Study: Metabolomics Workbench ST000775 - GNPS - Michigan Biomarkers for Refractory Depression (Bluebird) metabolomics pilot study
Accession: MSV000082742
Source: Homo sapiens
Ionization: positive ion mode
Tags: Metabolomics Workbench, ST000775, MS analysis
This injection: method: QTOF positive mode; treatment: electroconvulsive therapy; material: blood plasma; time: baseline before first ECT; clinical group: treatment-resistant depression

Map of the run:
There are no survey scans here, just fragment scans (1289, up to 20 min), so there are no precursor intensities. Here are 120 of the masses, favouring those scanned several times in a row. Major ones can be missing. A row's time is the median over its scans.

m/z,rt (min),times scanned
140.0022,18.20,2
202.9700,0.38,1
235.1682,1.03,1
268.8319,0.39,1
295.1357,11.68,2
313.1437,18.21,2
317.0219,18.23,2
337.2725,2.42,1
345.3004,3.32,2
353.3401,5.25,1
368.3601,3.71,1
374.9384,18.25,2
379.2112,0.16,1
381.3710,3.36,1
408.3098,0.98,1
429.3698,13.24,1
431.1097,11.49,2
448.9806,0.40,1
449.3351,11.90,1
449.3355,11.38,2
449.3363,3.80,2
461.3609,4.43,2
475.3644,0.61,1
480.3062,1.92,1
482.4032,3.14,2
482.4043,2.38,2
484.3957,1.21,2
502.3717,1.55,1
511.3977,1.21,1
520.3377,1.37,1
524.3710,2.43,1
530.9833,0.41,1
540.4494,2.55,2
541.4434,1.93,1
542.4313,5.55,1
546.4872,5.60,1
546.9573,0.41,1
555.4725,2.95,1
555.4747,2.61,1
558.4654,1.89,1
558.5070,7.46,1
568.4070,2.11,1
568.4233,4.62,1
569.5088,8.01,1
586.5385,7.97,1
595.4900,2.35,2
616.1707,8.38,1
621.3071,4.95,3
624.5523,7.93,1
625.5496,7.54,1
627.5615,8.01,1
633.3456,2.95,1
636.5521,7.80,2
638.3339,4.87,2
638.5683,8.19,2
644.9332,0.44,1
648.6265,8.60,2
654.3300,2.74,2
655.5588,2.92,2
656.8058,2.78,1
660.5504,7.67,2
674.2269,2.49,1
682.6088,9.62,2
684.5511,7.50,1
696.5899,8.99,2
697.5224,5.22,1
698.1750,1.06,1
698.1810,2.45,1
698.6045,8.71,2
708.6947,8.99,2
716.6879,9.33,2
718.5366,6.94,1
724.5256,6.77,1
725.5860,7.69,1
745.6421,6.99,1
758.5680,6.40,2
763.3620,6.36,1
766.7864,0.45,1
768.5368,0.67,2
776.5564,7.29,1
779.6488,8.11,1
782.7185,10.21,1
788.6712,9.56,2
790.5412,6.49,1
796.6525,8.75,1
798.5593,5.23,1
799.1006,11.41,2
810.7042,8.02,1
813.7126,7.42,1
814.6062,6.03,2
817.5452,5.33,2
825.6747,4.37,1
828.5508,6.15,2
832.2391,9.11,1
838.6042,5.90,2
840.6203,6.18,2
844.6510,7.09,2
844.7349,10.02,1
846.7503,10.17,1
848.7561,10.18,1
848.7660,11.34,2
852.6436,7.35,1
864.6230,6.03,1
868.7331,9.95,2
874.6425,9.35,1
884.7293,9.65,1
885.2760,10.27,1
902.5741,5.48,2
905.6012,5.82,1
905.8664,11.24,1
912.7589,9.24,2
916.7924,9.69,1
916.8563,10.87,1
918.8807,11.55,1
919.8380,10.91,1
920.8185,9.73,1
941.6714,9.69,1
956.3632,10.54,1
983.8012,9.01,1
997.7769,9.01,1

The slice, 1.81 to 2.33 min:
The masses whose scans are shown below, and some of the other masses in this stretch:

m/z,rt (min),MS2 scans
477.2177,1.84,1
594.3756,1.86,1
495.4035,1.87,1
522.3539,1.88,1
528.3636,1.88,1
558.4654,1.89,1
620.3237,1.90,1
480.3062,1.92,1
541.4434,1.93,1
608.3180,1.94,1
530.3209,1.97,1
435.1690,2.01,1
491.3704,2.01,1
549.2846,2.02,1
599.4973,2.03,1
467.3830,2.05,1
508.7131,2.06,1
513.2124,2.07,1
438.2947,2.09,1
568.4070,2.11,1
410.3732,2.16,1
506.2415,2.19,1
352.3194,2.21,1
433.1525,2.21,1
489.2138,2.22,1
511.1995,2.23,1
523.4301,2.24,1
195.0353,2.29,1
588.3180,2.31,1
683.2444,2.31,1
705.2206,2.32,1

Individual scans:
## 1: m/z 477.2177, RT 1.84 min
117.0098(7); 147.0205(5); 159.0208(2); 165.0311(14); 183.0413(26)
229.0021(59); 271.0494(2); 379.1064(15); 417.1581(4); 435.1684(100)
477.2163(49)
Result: Best ion formula, uncertain: C22H39O7P2+. Estimated probability 0.74. Likely class: Benzene and substituted derivatives.
Peak formulas, by exact mass: 477.2163 C22H39O7P2+ precursor; 435.1684 C19H33O7P2+; 379.1064 C15H25O7P2+; 229.0021 C5H11O6P2+; 165.0311 C5H10O4P+; 147.0205 C5H8O3P+

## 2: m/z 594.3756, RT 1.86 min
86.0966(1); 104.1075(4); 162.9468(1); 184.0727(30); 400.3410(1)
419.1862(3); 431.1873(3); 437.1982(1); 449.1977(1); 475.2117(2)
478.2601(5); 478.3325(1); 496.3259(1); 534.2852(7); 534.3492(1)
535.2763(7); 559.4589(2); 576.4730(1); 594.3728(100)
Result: Composition C29H57NO9P+; not identified further. Estimated probability 0.99. Likely class: Glycerophospholipids.
Peak formulas, by exact mass: 594.3728 C29H57NO9P+ precursor; 184.0727 C5H15NO4P+; 104.1075 C5H14NO+

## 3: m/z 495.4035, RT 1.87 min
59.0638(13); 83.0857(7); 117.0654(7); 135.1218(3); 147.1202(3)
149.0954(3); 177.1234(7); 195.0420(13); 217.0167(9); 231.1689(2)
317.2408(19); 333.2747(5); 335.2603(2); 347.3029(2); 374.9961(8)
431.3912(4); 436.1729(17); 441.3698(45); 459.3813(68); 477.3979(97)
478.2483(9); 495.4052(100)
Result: Best ion formula, uncertain: C30H55O5+. This scan alone may not settle the call.

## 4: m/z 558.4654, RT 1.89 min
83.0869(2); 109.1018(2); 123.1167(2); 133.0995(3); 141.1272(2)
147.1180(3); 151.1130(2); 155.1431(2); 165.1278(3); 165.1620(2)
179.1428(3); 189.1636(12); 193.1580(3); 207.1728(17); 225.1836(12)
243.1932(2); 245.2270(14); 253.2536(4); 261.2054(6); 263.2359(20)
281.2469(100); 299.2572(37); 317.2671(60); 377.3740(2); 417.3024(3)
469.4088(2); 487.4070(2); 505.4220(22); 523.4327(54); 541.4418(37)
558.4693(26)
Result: Best ion formula, uncertain: C32H64NO6+. Estimated probability 0.89.
Peak formulas, by exact mass: 558.4693 C32H64NO6+ precursor; 523.4327 C32H59O5+; 317.2671 C18H37O4+; 299.2572 C18H35O3+; 281.2469 C18H33O2+; 263.2359 C18H31O+; 261.2054 C14H29O4+; 245.2270 C18H29+; 225.1836 C14H25O2+; 189.1636 C14H21+

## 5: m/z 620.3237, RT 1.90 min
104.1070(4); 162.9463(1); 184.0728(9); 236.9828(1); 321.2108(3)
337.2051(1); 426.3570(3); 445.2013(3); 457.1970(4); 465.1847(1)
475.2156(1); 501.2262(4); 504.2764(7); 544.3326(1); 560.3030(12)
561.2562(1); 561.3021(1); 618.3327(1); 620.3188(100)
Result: Neutral losses: C2H4O2 to 560.3030. Fragments with one fitting formula: 104.1070 C5H14NO+. Possible markers: 104.1070 (choline). No confident formula. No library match.

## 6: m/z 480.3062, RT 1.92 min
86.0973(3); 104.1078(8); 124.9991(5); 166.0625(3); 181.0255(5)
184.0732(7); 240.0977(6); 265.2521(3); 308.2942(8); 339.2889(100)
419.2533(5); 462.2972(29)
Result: Composition C23H47NO7P+; not identified further. Estimated probability 1.00. Likely class: Glycerophospholipids.
Peak formulas, by exact mass: 462.2972 C23H45NO6P+; 419.2533 C21H40O6P+; 339.2889 C21H39O3+; 308.2942 C20H38NO+; 184.0732 C5H15NO4P+; 181.0255 C5H10O5P+; 124.9991 C2H6O4P+; 104.1078 C5H14NO+

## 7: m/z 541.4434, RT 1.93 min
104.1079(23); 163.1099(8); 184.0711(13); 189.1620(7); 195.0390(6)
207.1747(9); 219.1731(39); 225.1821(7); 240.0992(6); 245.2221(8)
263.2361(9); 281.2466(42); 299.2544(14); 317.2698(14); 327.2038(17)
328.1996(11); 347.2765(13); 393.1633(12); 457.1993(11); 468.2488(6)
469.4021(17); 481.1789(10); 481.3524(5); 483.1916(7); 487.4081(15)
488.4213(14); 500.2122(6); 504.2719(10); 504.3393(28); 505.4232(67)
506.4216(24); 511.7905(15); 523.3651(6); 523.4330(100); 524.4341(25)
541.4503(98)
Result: Best ion formula, uncertain: C32H61O6+. This scan alone may not settle the call. Estimated probability 0.69.
Peak formulas, by exact mass: 541.4503 C32H61O6+ precursor; 523.4330 C32H59O5+; 505.4232 C32H57O4+; 488.4213 C32H56O3+•; 469.4021 C32H53O2+; 317.2698 C18H37O4+; 281.2466 C18H33O2+; 263.2361 C18H31O+; 219.1731 C15H23O+; 207.1747 C14H23O+

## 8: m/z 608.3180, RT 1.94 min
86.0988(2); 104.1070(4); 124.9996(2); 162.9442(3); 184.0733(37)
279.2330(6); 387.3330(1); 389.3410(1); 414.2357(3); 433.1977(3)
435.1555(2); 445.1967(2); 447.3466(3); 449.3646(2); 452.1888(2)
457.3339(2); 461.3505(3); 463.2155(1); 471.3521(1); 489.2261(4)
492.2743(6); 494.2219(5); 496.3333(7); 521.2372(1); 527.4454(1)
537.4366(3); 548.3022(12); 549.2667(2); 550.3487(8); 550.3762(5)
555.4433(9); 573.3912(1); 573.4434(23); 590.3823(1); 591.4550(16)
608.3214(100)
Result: Best ion formula, uncertain: C28H51NO11P+.

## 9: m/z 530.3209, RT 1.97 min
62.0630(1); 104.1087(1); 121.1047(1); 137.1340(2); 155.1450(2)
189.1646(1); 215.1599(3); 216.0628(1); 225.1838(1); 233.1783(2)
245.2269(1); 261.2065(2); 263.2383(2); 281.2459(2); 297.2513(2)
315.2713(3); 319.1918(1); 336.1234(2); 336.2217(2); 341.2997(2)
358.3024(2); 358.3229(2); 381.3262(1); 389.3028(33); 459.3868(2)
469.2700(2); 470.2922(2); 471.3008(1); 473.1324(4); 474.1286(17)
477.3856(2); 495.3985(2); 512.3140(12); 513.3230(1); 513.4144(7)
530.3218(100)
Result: Fragments are those of a lysophosphatidylethanolamine. Mass fits LPE 22:4, C27H48NO7P, as [M+H]+.
Peak formulas, by exact mass: 530.3218 C27H49NO7P+ precursor; 512.3140 C27H47NO6P+; 469.2700 C25H42O6P+; 389.3028 C25H41O3+; 281.2459 C18H33O2+; 263.2383 C18H31O+; 261.2065 C14H29O4+

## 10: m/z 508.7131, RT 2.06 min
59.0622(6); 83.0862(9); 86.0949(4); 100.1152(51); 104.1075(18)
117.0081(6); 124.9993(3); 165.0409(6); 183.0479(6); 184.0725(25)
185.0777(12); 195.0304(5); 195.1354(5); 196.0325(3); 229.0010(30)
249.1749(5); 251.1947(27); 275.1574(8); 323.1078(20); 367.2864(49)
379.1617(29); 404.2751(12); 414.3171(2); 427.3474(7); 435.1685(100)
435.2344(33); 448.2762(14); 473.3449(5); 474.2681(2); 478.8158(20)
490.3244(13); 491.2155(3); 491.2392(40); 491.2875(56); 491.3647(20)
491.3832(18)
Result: Fragments with one fitting formula: 104.1075 C5H14NO+, 83.0862 C6H11+. Possible markers: 104.1075 (choline). No confident formula. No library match.

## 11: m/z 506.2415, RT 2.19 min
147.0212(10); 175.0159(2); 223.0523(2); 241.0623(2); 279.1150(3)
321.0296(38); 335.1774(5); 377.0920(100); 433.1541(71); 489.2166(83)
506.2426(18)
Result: Likely formula C23H38O7P2 ([M+NH4]+, ion C23H42NO7P2+). Estimated probability 0.81.
Peak formulas, by exact mass: 506.2426 C23H42NO7P2+ precursor; 489.2166 C23H39O7P2+; 433.1541 C19H31O7P2+; 377.0920 C15H23O7P2+; 335.1774 C19H28O3P+; 321.0296 C11H15O7P2+; 147.0212 C5H8O3P+
Candidates for C23H38O7P2 [M+NH4]+, with the chance of each: CC(C)(C)c1cc(C(C)(C)C)c(OP2OCC3(CO2)COP(=O)(O)OC3)c(C(C)(C)C)c1 (in silico) (18%); none of these (82%)

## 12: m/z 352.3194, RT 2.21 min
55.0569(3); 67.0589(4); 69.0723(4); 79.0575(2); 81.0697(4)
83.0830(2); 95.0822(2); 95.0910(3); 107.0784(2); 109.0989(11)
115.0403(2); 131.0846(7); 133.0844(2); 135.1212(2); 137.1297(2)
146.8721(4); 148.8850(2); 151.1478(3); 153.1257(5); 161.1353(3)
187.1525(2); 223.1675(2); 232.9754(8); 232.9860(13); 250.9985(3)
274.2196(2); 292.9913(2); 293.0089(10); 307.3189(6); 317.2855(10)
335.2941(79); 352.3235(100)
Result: Composition C22H42NO2+; not identified further. Estimated probability 0.93.
Peak formulas, by exact mass: 352.3235 C22H42NO2+ precursor; 335.2941 C22H39O2+; 317.2855 C22H37O+; 151.1478 C11H19+; 131.0846 C10H11+; 81.0697 C6H9+

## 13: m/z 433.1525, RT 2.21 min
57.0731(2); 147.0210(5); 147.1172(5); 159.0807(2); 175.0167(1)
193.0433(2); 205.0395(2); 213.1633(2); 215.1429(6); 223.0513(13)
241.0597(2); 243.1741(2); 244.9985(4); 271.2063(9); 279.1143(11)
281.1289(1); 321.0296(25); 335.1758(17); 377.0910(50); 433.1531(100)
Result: Neutral losses: C4H8 to 377.0910, H3PO4 to 335.1758. Fragments with one fitting formula: 147.1172 C11H15+. Tentative formulas, best first: C24H27NaO4P+, score 0.10. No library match.

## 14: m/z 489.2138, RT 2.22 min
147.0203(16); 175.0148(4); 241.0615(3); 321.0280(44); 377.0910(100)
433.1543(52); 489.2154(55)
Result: Elutes with scan 11, and together they fit one molecule, C23H38O7P2, as [M+NH4]+ there and [M+H]+ here. That would make the ion C23H39O7P2+.
Peak formulas, by exact mass: 489.2154 C23H39O7P2+ precursor; 433.1543 C19H31O7P2+; 377.0910 C15H23O7P2+; 321.0280 C11H15O7P2+; 147.0203 C5H8O3P+

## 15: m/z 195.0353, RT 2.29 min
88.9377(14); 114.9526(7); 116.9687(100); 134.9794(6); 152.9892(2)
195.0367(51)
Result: Reads as inorganic or metal-containing ion. Estimated probability 0.80.

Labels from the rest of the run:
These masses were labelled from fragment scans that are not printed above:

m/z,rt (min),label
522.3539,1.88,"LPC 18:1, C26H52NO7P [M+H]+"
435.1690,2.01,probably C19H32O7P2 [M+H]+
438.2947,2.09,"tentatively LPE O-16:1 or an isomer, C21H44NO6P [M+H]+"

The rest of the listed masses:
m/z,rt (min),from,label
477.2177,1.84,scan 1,tentatively C22H39O7P2+
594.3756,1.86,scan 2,C29H57NO9P+
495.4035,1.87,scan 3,tentatively C30H55O5+
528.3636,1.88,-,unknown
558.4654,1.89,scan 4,tentatively C32H64NO6+
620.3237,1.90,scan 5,unknown
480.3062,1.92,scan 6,C23H47NO7P+
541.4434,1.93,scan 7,tentatively C32H61O6+
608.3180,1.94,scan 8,tentatively C28H51NO11P+
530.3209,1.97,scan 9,"LPE 22:4, C27H48NO7P [M+H]+"
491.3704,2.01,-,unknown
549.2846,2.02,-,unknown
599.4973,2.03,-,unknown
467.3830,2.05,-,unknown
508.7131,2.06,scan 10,unknown
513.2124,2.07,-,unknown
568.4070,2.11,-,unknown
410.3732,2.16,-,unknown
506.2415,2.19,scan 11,probably C23H38O7P2 [M+NH4]+
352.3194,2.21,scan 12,C22H42NO2+
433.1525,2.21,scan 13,unknown
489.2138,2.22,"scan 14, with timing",probably [M+H]+ of the molecule that gives 506.2415 (C23H38O7P2)
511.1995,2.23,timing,probably [M+Na]+ of the molecule that gives 506.2415 (C23H38O7P2)
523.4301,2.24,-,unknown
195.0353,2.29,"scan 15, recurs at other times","probably an inorganic or metal-containing ion (perhaps background, or a peak's tail)"
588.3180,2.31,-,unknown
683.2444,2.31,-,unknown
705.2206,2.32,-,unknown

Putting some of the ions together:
- At 2.19 min, 3 masses probably come from one molecule, C23H38O7P2: 506.2415 [M+NH4]+, 489.2138 [M+H]+ and 511.1995 [M+Na]+.